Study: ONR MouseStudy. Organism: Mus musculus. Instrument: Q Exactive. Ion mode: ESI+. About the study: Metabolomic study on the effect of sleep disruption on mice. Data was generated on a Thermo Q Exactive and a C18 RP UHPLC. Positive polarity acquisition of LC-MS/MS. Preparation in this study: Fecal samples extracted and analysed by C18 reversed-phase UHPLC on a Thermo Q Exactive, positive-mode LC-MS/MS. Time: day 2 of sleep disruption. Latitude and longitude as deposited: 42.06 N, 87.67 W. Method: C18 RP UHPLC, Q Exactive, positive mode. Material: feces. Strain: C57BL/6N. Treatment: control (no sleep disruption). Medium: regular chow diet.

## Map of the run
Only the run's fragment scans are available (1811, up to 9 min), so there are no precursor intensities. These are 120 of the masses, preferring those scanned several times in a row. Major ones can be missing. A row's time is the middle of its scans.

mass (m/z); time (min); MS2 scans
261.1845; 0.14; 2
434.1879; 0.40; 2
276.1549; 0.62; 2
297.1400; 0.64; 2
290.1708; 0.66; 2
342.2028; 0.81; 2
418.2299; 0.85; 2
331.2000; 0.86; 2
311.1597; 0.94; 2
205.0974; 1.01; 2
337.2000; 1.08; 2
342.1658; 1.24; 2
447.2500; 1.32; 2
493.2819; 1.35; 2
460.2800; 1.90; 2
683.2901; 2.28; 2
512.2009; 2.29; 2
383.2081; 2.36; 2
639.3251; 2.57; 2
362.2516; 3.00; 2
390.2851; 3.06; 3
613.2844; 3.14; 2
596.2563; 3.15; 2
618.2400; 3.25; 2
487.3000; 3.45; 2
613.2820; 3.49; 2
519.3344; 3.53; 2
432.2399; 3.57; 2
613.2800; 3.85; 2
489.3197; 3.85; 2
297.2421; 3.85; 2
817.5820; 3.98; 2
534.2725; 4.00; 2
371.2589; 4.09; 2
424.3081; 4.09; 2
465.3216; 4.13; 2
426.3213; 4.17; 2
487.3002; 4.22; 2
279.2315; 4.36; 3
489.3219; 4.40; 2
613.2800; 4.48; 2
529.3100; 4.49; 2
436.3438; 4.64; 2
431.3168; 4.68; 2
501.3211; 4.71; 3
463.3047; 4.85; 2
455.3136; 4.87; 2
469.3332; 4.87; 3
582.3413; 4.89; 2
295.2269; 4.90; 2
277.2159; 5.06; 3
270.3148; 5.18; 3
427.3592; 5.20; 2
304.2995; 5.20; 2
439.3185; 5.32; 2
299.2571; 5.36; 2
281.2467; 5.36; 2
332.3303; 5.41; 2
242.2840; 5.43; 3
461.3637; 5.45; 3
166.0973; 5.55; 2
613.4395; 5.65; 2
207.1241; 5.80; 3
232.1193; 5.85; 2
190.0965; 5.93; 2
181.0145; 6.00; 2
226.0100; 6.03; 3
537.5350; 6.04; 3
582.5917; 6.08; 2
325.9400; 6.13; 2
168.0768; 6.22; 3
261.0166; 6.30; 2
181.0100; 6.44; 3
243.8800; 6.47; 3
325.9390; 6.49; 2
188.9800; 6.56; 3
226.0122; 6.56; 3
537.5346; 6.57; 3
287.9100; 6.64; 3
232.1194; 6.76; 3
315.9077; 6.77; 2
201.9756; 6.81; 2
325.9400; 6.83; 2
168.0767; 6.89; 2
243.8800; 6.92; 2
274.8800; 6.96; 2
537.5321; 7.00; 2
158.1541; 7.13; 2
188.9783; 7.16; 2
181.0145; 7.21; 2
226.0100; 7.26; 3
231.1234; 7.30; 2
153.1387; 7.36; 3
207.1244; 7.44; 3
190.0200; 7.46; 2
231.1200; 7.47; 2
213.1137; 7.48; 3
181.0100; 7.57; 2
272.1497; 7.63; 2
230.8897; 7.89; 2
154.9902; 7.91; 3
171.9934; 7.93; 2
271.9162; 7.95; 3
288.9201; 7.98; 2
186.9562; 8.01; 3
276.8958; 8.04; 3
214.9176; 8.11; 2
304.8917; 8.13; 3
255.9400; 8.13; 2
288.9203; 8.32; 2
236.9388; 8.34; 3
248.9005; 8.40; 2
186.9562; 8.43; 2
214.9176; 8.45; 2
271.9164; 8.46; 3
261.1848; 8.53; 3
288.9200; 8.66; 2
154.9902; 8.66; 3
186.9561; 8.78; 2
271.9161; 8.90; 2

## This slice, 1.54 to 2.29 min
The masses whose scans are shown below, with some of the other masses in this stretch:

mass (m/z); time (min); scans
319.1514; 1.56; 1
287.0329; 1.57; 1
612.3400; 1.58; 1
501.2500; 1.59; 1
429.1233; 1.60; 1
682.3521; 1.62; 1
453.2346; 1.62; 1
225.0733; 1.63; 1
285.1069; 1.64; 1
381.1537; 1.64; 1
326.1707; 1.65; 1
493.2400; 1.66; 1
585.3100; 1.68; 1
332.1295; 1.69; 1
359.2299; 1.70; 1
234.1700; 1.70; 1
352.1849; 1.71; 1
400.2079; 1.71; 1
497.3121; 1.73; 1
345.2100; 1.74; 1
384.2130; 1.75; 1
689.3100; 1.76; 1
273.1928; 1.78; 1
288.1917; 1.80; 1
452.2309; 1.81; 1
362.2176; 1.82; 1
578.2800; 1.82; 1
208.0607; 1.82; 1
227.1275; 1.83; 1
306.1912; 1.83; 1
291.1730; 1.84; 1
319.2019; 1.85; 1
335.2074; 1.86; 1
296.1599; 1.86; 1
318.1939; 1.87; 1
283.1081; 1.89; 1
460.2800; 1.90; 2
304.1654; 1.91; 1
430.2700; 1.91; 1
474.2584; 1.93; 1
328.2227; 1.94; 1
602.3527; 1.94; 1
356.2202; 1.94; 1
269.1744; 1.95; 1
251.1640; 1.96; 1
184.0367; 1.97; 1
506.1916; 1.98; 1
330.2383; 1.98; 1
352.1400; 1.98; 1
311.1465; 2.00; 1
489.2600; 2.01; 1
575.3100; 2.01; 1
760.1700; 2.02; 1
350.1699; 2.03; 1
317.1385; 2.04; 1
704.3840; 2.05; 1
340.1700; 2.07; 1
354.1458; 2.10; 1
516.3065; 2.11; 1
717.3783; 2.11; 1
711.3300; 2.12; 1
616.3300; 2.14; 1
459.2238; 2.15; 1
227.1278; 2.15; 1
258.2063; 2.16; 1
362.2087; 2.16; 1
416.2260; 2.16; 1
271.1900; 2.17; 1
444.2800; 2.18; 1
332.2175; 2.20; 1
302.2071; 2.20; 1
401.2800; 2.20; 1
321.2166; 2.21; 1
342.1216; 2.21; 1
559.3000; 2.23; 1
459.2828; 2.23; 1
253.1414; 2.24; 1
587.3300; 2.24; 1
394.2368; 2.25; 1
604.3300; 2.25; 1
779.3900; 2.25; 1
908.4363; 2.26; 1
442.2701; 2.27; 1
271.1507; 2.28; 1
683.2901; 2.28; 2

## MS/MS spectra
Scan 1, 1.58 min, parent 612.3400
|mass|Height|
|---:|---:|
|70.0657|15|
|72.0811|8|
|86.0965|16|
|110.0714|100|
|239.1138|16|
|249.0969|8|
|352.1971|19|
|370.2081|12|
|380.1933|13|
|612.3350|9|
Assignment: Fragments with one fitting formula: 86.0965 C5H12N+, 72.0811 C4H10N+, 70.0657 C4H8N+. Commonly read as 86.0965 (leucine or isoleucine immonium), though other structures fit. No confident formula. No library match.

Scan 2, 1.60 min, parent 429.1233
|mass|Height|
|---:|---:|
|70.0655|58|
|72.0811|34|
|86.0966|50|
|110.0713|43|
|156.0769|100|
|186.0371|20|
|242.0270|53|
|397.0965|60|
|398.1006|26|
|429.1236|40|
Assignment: Losses from the precursor: CH4O to 397.0965. Fragments with one fitting formula: 86.0966 C5H12N+, 72.0811 C4H10N+, 70.0655 C4H8N+. Commonly read as 86.0966 (leucine or isoleucine immonium), 70.0655 (proline immonium), though other structures fit. Candidate ion formulas, none certain: C20H21N4O5S+ 0.11. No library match.

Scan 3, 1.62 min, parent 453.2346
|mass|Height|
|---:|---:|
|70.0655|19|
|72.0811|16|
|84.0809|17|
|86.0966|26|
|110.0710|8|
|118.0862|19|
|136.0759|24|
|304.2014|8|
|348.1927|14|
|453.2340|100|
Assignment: Fragments with one fitting formula: 118.0862 C5H12NO2+, 86.0966 C5H12N+, 84.0809 C5H10N+, 72.0811 C4H10N+, 70.0655 C4H8N+. Commonly read as 86.0966 (leucine or isoleucine immonium), 84.0809 (lysine or pipecolate immonium), 70.0655 (proline immonium), though other structures fit. Candidate ion formulas, none certain: C21H33N4O7+ 0.08. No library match.

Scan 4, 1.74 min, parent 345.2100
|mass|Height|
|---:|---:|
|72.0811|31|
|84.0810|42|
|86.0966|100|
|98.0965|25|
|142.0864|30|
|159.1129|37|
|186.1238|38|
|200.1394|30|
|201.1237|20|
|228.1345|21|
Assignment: Fragments with one fitting formula: 98.0965 C6H12N+, 86.0966 C5H12N+, 84.0810 C5H10N+, 72.0811 C4H10N+. Commonly read as 86.0966 (leucine or isoleucine immonium), 84.0810 (lysine or pipecolate immonium), though other structures fit. No confident formula. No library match.

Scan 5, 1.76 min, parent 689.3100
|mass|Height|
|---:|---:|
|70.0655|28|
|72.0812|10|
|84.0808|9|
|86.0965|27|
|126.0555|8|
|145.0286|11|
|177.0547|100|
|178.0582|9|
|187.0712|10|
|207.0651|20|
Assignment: Ion formula probably C30H46N6NaO11+. This ion alone may not settle the call. Confidence 0.69.
Annotated peaks: m/z 177.0547 C10H9O3+ | m/z 145.0286 C9H5O2+ | m/z 126.0555 C6H8NO2+ | m/z 86.0965 C5H12N+ | m/z 84.0808 C5H10N+ | m/z 72.0812 C4H10N+ | m/z 70.0655 C4H8N+

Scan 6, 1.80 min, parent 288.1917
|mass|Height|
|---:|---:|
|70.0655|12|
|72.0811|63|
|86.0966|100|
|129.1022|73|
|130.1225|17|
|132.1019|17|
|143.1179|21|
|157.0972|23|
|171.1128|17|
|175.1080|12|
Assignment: Ion C13H26N3O4+, likely [M+H]+ of C13H25N3O4; structure open. Confidence 0.90.
Structure candidates for C13H25N3O4 [M+H]+, most likely first: Gly-Val-Leu, CC(C)CC(NC(=O)C(NC(=O)CN)C(C)C)C(=O)O: 30% | Gly-Val-Ile, CCC(C)C(NC(=O)C(NC(=O)CN)C(C)C)C(=O)O: 7% | other: 63%
Annotated peaks: m/z 175.1080 C7H15N2O3+ | m/z 171.1128 C8H15N2O2+ | m/z 157.0972 C7H13N2O2+ | m/z 143.1179 C7H15N2O+ | m/z 132.1019 C6H14NO2+ | m/z 130.1225 C7H16NO+ | m/z 129.1022 C6H13N2O+ | m/z 86.0966 C5H12N+ | m/z 72.0811 C4H10N+ | m/z 70.0655 C4H8N+

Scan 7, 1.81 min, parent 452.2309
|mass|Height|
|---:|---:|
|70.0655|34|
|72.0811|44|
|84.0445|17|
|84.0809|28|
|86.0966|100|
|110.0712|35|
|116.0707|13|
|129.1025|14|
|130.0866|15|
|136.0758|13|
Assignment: Fragments with one fitting formula: 116.0707 C5H10NO2+, 86.0966 C5H12N+, 84.0809 C5H10N+, 84.0445 C4H6NO+, 72.0811 C4H10N+, 70.0655 C4H8N+. Commonly read as 86.0966 (leucine or isoleucine immonium), 84.0809 (lysine or pipecolate immonium), 84.0445 (glutamate or glutamine fragment), though other structures fit. No confident formula. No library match.

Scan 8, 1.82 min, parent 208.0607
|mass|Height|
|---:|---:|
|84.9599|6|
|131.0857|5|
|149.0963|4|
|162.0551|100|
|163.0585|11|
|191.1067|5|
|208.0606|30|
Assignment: Ion C10H10NO4+, likely [M+H]+ of C10H9NO4; structure open. Confidence 0.88.
Annotated peaks: m/z 208.0606 C10H10NO4+ (precursor) | m/z 162.0551 C9H8NO2+ loss of CH2O2

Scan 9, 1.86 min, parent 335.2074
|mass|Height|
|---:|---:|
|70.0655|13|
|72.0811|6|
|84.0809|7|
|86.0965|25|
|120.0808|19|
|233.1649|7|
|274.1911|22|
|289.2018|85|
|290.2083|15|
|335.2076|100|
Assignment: Losses from the precursor: CH2O2 to 289.2018. Candidate ion formulas, none certain: C17H27N4O3+ 0.60. The first would be C17H26N4O3 as [M+H]+. If C17H27N4O3+: fragment formulas: 289.2018 C16H25N4O+, 274.1911 C16H24N3O+, 233.1649 C14H21N2O+, 120.0808 C8H10N+, 86.0965 C5H12N+, 84.0809 C5H10N+, 72.0811 C4H10N+, 70.0655 C4H8N+. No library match.

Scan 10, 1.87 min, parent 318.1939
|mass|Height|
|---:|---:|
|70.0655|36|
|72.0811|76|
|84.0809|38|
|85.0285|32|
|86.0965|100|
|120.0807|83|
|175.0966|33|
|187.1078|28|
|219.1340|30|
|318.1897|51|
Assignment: Fragments with one fitting formula: 120.0807 C8H10N+, 86.0965 C5H12N+, 85.0285 C4H5O2+, 84.0809 C5H10N+, 72.0811 C4H10N+, 70.0655 C4H8N+. Commonly read as 120.0807 (phenylalanine immonium), 86.0965 (leucine or isoleucine immonium), 84.0809 (lysine or pipecolate immonium), though other structures fit. No confident formula. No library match.

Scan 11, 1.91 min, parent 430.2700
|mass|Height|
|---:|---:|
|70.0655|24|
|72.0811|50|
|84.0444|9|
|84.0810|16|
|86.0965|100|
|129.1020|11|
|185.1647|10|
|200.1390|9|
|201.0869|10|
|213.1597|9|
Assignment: Fragments with one fitting formula: 86.0965 C5H12N+, 84.0810 C5H10N+, 84.0444 C4H6NO+, 72.0811 C4H10N+, 70.0655 C4H8N+. Commonly read as 86.0965 (leucine or isoleucine immonium), 84.0810 (lysine or pipecolate immonium), 70.0655 (proline immonium), though other structures fit. Candidate ion formulas, none certain: C24H36N3O4+ 0.18. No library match.

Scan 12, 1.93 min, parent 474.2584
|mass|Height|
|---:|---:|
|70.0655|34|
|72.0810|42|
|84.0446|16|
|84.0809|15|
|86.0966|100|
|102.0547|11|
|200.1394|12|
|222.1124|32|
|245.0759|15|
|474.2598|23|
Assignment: [M+H]+ of C25H35N3O6; probably Di-dihydrocaffeoyl spermidine, O=C(CCc1ccc(O)c(O)c1)NCCCCNCCCNC(=O)CCc1ccc(O)c(O)c1 or a near isomer. Confidence 0.80.
Structure candidates for C25H35N3O6 [M+H]+, most likely first: Di-dihydrocaffeoyl spermidine, O=C(CCc1ccc(O)c(O)c1)NCCCCNCCCNC(=O)CCc1ccc(O)c(O)c1: 49% | NCCCNCCCCN(C(=O)CCc1ccc(O)c(O)c1)C(=O)CCc1ccc(O)c(O)c1: 5% | NCCCCN(CCCNC(=O)CCc1ccc(O)c(O)c1)C(=O)CCc1ccc(O)c(O)c1: 4% | NCCCN(CCCCNC(=O)CCc1ccc(O)c(O)c1)C(=O)CCc1ccc(O)c(O)c1: 3% | other: 39%
Annotated peaks: m/z 474.2598 C25H36N3O6+ (precursor) | m/z 245.0759 C9H13N2O6+ | m/z 222.1124 C12H16NO3+ | m/z 200.1394 C9H18N3O2+ | m/z 102.0547 C4H8NO2+ | m/z 86.0966 C5H12N+ | m/z 84.0809 C5H10N+ | m/z 84.0446 C4H6NO+ | m/z 72.0810 C4H10N+ | m/z 70.0655 C4H8N+

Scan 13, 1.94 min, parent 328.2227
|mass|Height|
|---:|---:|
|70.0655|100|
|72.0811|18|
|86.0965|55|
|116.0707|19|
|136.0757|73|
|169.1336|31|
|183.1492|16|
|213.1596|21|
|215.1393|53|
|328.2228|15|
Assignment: [M+H]+ of C16H29N3O4; a weak lead is Ile-Pro-Val, CCC(C)C(N)C(=O)N1CCCC1C(=O)NC(C(=O)O)C(C)C or something close to it. Confidence 0.52.
Annotated peaks: m/z 328.2228 C16H30N3O4+ (precursor) | m/z 215.1393 C10H19N2O3+ | m/z 213.1596 C11H21N2O2+ | m/z 183.1492 C10H19N2O+ | m/z 169.1336 C9H17N2O+ | m/z 136.0757 C8H10NO+ | m/z 116.0707 C5H10NO2+ | m/z 86.0965 C5H12N+ | m/z 72.0811 C4H10N+ | m/z 70.0655 C4H8N+

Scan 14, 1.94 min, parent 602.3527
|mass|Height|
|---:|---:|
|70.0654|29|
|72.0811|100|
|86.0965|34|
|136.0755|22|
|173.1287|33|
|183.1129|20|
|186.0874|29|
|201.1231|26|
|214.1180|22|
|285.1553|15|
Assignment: Fragments with one fitting formula: 86.0965 C5H12N+, 72.0811 C4H10N+, 70.0654 C4H8N+. Commonly read as 86.0965 (leucine or isoleucine immonium), 70.0654 (proline immonium), though other structures fit. No confident formula. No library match.

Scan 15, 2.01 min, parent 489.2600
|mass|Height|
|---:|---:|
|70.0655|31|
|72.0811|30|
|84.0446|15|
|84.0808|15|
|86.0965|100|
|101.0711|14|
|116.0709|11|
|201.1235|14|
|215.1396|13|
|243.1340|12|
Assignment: Fragments with one fitting formula: 116.0709 C5H10NO2+, 101.0711 C4H9N2O+, 86.0965 C5H12N+, 84.0808 C5H10N+, 84.0446 C4H6NO+, 72.0811 C4H10N+, 70.0655 C4H8N+. Commonly read as 86.0965 (leucine or isoleucine immonium), 84.0808 (lysine or pipecolate immonium), 84.0446 (glutamate or glutamine fragment), though other structures fit. Candidate ion formulas, none certain: C26H37N2O7+ 0.22. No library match.

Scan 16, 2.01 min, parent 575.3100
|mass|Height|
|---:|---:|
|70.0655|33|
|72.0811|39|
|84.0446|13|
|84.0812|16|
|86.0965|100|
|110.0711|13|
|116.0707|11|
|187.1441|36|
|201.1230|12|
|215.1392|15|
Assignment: Fragments with one fitting formula: 116.0707 C5H10NO2+, 86.0965 C5H12N+, 84.0812 C5H10N+, 84.0446 C4H6NO+, 72.0811 C4H10N+, 70.0655 C4H8N+. Commonly read as 86.0965 (leucine or isoleucine immonium), 84.0812 (lysine or pipecolate immonium), 70.0655 (proline immonium), though other structures fit. No confident formula. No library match.

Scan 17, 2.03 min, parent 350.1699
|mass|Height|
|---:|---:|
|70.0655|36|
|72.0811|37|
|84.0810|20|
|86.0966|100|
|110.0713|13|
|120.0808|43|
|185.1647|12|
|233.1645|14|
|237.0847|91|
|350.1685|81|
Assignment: Fragments with one fitting formula: 120.0808 C8H10N+, 86.0966 C5H12N+, 84.0810 C5H10N+, 72.0811 C4H10N+, 70.0655 C4H8N+. Commonly read as 120.0808 (phenylalanine immonium), 86.0966 (leucine or isoleucine immonium), 84.0810 (lysine or pipecolate immonium), though other structures fit. No confident formula. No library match.

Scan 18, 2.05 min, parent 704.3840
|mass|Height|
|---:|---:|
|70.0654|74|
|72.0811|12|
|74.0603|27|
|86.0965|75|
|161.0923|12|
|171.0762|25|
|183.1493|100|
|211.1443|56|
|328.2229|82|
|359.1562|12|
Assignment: Ion formula probably C30H54N7O12+. Confidence 0.68.
Annotated peaks: m/z 211.1443 C11H19N2O2+ | m/z 183.1493 C10H19N2O+ | m/z 171.0762 C7H11N2O3+ | m/z 161.0923 C6H13N2O3+ | m/z 86.0965 C5H12N+ | m/z 74.0603 C3H8NO+ | m/z 72.0811 C4H10N+ | m/z 70.0654 C4H8N+

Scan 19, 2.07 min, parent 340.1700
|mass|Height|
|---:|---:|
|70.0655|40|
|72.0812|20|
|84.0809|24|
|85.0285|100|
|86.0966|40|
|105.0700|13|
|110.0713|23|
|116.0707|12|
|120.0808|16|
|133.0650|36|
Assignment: Fragments with one fitting formula: 120.0808 C8H10N+, 116.0707 C5H10NO2+, 105.0700 C8H9+, 86.0966 C5H12N+, 85.0285 C4H5O2+, 84.0809 C5H10N+, 72.0812 C4H10N+, 70.0655 C4H8N+. Commonly read as 120.0808 (phenylalanine immonium), 86.0966 (leucine or isoleucine immonium), 84.0809 (lysine or pipecolate immonium), though other structures fit. No confident formula. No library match.

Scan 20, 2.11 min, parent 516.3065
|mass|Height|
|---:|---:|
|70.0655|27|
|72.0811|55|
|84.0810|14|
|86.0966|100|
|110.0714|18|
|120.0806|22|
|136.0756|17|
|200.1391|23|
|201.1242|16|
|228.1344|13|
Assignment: Ion C23H42N5O8+, likely [M+H]+ of C23H41N5O8; structure open. This scan alone may not settle the call. Confidence 0.79.
Annotated peaks: m/z 228.1344 C10H18N3O3+ | m/z 201.1242 C9H17N2O3+ | m/z 200.1391 C9H18N3O2+ | m/z 136.0756 C8H10NO+ | m/z 120.0806 C8H10N+ | m/z 110.0714 C5H8N3+ | m/z 86.0966 C5H12N+ | m/z 84.0810 C5H10N+ | m/z 72.0811 C4H10N+ | m/z 70.0655 C4H8N+

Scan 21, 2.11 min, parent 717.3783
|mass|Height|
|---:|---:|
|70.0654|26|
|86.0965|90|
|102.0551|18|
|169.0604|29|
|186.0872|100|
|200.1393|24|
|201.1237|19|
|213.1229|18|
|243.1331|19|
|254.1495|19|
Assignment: Fragments with one fitting formula: 102.0551 C4H8NO2+, 86.0965 C5H12N+, 70.0654 C4H8N+. Commonly read as 86.0965 (leucine or isoleucine immonium), 70.0654 (proline immonium), though other structures fit. No confident formula. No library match.

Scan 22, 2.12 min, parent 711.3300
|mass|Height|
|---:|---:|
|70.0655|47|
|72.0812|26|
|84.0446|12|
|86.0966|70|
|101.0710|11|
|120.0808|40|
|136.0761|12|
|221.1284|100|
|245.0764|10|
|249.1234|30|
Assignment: Fragments with one fitting formula: 120.0808 C8H10N+, 101.0710 C4H9N2O+, 86.0966 C5H12N+, 84.0446 C4H6NO+, 72.0812 C4H10N+, 70.0655 C4H8N+. Commonly read as 120.0808 (phenylalanine immonium), 86.0966 (leucine or isoleucine immonium), 70.0655 (proline immonium), though other structures fit. No confident formula. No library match.

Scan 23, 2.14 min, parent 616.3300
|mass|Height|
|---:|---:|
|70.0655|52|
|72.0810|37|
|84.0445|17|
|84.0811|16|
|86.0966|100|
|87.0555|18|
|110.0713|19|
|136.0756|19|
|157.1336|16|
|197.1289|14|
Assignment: Ion C26H46N7O10+, likely [M+H]+ of C26H45N7O10; structure open. This scan alone may not settle the call. Confidence 0.91.
Annotated peaks: m/z 197.1289 C10H17N2O2+ | m/z 157.1336 C8H17N2O+ | m/z 136.0756 C8H10NO+ | m/z 110.0713 C5H8N3+ | m/z 87.0555 C3H7N2O+ | m/z 86.0966 C5H12N+ | m/z 84.0811 C5H10N+ | m/z 84.0445 C4H6NO+ | m/z 72.0810 C4H10N+ | m/z 70.0655 C4H8N+

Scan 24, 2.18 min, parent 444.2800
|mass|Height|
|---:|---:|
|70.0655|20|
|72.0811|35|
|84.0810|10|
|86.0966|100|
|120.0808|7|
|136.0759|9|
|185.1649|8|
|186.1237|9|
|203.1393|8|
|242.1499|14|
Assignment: Ion formula probably C20H38N5O6+. Confidence 0.65.
Annotated peaks: m/z 242.1499 C11H20N3O3+ | m/z 203.1393 C9H19N2O3+ | m/z 186.1237 C8H16N3O2+ | m/z 185.1649 C10H21N2O+ | m/z 136.0759 C8H10NO+ | m/z 120.0808 C8H10N+ | m/z 86.0966 C5H12N+ | m/z 84.0810 C5H10N+ | m/z 72.0811 C4H10N+ | m/z 70.0655 C4H8N+

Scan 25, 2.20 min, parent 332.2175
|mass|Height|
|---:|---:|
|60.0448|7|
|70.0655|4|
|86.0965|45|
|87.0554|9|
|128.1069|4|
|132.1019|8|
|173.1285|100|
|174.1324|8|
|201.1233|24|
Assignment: Ion C15H30N3O5+, likely [M+H]+ of C15H29N3O5; structure open. Confidence 0.98. Class: Carboxylic acids and derivatives.
Structure candidates for C15H29N3O5 [M+H]+, most likely first: Ser-Ile-Ile, CCC(C)C(NC(=O)C(NC(=O)C(N)CO)C(C)CC)C(=O)O: 16% | Ser-Ile-Leu, CCC(C)C(NC(=O)C(N)CO)C(=O)NC(CC(C)C)C(=O)O: 10% | Ser-Leu-Leu, CC(C)CC(NC(=O)C(CC(C)C)NC(=O)C(N)CO)C(=O)O: 4% | Ser-Leu-Ile, CCC(C)C(NC(=O)C(CC(C)C)NC(=O)C(N)CO)C(=O)O: 4% | other: 66%
Annotated peaks: m/z 201.1233 C9H17N2O3+ | m/z 173.1285 C8H17N2O2+ | m/z 132.1019 C6H14NO2+ | m/z 128.1069 C7H14NO+ | m/z 87.0554 C3H7N2O+ | m/z 86.0965 C5H12N+ | m/z 70.0655 C4H8N+ | m/z 60.0448 C2H6NO+

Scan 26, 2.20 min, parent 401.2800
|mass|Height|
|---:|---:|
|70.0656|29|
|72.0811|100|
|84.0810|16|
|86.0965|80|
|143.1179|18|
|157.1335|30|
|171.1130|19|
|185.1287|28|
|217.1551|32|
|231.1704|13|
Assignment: Fragments with one fitting formula: 86.0965 C5H12N+, 84.0810 C5H10N+, 72.0811 C4H10N+, 70.0656 C4H8N+. Commonly read as 86.0965 (leucine or isoleucine immonium), 84.0810 (lysine or pipecolate immonium), 70.0656 (proline immonium), though other structures fit. Candidate ion formulas, none certain: C24H37N2O3+ 0.39. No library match.

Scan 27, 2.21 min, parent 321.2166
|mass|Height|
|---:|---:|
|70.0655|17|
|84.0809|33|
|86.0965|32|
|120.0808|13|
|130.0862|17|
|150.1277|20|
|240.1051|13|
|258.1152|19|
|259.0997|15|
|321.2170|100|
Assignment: Ion formula probably C18H29N2O3+. This scan alone may not settle the call. Confidence 0.72.
Annotated peaks: m/z 321.2170 C18H29N2O3+ (precursor) | m/z 150.1277 C10H16N+ | m/z 130.0862 C6H12NO2+ | m/z 120.0808 C8H10N+ | m/z 86.0965 C5H12N+ | m/z 84.0809 C5H10N+ | m/z 70.0655 C4H8N+

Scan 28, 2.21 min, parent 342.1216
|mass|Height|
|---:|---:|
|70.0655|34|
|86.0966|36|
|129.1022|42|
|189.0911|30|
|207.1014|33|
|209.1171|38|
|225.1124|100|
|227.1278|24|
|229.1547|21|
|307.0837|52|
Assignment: Ion formula probably C12H24NO8S+. Some main peaks are unassigned, so the spectrum may be mixed.

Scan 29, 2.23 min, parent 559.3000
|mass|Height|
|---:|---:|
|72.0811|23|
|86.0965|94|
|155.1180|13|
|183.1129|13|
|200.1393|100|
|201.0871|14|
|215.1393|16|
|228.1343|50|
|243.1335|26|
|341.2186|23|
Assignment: Fragments with one fitting formula: 86.0965 C5H12N+, 72.0811 C4H10N+. Commonly read as 86.0965 (leucine or isoleucine immonium), though other structures fit. No confident formula. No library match.

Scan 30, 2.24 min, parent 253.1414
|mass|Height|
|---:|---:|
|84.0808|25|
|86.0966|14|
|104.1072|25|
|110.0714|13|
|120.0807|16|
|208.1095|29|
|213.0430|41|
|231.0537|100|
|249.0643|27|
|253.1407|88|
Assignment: Fragments with one fitting formula: 120.0807 C8H10N+, 104.1072 C5H14NO+, 86.0966 C5H12N+, 84.0808 C5H10N+. Commonly read as 120.0807 (phenylalanine immonium), 104.1072 (choline), 84.0808 (lysine or pipecolate immonium), though other structures fit. No confident formula. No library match.

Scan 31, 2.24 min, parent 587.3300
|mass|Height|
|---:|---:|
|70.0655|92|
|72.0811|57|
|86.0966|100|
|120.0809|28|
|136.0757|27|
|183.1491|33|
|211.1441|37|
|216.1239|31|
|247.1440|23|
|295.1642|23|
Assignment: Ion formula probably C27H47N4O10+. This ion alone may not settle the call. Confidence 0.74.
Annotated peaks: m/z 295.1642 C15H23N2O4+ | m/z 247.1440 C14H19N2O2+ | m/z 216.1239 C10H18NO4+ | m/z 211.1441 C11H19N2O2+ | m/z 183.1491 C10H19N2O+ | m/z 136.0757 C8H10NO+ | m/z 120.0809 C8H10N+ | m/z 86.0966 C5H12N+ | m/z 72.0811 C4H10N+ | m/z 70.0655 C4H8N+

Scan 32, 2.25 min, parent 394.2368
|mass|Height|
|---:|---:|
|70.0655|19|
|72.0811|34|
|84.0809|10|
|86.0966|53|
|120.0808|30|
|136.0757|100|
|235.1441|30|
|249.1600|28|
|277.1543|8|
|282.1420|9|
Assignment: Ion C20H32N3O5+, likely [M+H]+ of C20H31N3O5; structure open. Confidence 0.75.
Annotated peaks: m/z 277.1543 C15H21N2O3+ | m/z 249.1600 C14H21N2O2+ | m/z 235.1441 C13H19N2O2+ | m/z 136.0757 C8H10NO+ | m/z 120.0808 C8H10N+ | m/z 86.0966 C5H12N+ | m/z 84.0809 C5H10N+ | m/z 72.0811 C4H10N+ | m/z 70.0655 C4H8N+

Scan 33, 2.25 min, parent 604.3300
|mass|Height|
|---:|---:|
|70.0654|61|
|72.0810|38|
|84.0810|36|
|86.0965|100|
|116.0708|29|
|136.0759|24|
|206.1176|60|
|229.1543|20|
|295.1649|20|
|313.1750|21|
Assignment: Fragments with one fitting formula: 116.0708 C5H10NO2+, 86.0965 C5H12N+, 84.0810 C5H10N+, 72.0810 C4H10N+, 70.0654 C4H8N+. Commonly read as 86.0965 (leucine or isoleucine immonium), 84.0810 (lysine or pipecolate immonium), 70.0654 (proline immonium), though other structures fit. No confident formula. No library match.

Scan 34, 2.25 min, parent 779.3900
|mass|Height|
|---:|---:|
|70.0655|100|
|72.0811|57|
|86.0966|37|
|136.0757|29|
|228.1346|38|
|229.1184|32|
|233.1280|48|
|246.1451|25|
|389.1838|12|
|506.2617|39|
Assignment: Fragments with one fitting formula: 86.0966 C5H12N+, 72.0811 C4H10N+, 70.0655 C4H8N+. Commonly read as 86.0966 (leucine or isoleucine immonium), 70.0655 (proline immonium), though other structures fit. No confident formula. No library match.

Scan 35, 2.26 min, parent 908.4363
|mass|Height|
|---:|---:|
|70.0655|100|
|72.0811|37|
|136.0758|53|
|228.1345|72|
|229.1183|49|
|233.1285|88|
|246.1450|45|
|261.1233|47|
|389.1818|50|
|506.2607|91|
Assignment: Ion formula probably C40H62N9O15+. Confidence 0.57.
Annotated peaks: m/z 261.1233 C14H17N2O3+ | m/z 233.1285 C13H17N2O2+ | m/z 228.1345 C10H18N3O3+ | m/z 136.0758 C8H10NO+ | m/z 72.0811 C4H10N+ | m/z 70.0655 C4H8N+

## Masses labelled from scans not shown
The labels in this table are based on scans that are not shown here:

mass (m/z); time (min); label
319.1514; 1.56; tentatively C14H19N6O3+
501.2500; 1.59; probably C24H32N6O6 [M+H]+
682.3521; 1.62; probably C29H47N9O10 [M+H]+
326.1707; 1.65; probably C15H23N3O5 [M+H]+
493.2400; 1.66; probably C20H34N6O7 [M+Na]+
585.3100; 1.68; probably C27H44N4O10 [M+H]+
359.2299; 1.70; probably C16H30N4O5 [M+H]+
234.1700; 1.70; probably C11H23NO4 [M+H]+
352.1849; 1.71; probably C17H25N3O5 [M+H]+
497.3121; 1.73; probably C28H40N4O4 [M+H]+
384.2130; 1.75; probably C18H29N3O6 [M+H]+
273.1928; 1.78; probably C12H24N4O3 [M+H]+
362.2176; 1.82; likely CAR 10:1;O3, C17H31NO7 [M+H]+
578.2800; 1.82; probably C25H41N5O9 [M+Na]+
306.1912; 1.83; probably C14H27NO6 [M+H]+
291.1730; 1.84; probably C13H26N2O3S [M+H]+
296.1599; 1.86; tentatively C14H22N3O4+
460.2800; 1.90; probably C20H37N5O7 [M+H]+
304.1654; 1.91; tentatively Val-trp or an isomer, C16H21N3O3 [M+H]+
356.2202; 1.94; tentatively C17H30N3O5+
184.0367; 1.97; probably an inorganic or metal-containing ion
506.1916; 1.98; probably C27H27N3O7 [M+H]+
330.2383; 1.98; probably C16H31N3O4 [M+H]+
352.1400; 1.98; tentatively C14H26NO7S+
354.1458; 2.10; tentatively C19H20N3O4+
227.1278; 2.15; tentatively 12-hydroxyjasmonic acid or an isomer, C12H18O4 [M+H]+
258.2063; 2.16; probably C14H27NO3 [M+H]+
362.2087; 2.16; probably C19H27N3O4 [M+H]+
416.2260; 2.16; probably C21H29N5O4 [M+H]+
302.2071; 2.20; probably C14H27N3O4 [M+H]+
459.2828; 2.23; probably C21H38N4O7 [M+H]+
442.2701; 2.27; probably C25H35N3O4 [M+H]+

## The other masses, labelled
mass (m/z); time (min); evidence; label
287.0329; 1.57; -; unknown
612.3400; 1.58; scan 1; unknown
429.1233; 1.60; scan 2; unknown
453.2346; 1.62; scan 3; unknown
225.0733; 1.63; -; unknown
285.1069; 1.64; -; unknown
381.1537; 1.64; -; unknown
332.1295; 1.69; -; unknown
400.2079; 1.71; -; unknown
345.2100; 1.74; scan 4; unknown
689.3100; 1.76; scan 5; tentatively C30H46N6NaO11+
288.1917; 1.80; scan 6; probably C13H25N3O4 [M+H]+
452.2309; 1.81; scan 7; unknown
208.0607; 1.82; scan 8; probably C10H9NO4 [M+H]+
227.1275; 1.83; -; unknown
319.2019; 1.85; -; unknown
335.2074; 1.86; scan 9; unknown
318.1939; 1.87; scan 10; unknown
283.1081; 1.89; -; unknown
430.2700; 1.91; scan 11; unknown
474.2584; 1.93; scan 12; likely Di-dihydrocaffeoyl spermidine or an isomer, C25H35N3O6 [M+H]+
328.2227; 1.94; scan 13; tentatively Ile-Pro-Val or an isomer, C16H29N3O4 [M+H]+
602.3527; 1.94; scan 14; unknown
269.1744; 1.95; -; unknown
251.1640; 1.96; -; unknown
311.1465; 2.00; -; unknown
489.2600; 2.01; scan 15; unknown
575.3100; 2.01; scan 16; unknown
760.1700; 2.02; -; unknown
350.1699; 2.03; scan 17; unknown
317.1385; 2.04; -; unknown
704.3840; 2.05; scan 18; tentatively C30H54N7O12+
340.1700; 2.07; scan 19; unknown
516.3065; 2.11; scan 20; probably C23H41N5O8 [M+H]+
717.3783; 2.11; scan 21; unknown
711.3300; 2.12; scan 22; unknown
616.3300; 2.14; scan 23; probably C26H45N7O10 [M+H]+
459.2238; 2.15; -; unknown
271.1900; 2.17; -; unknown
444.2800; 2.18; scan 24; tentatively C20H38N5O6+
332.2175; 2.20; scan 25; probably C15H29N3O5 [M+H]+
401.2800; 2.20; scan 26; unknown
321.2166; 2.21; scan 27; tentatively C18H29N2O3+
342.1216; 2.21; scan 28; tentatively C12H24NO8S+ (the spectrum may be mixed)
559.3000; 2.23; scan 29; unknown
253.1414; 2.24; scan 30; unknown
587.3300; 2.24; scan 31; tentatively C27H47N4O10+
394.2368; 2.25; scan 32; probably C20H31N3O5 [M+H]+
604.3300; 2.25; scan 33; unknown
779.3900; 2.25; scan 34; unknown
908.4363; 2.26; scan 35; tentatively C40H62N9O15+
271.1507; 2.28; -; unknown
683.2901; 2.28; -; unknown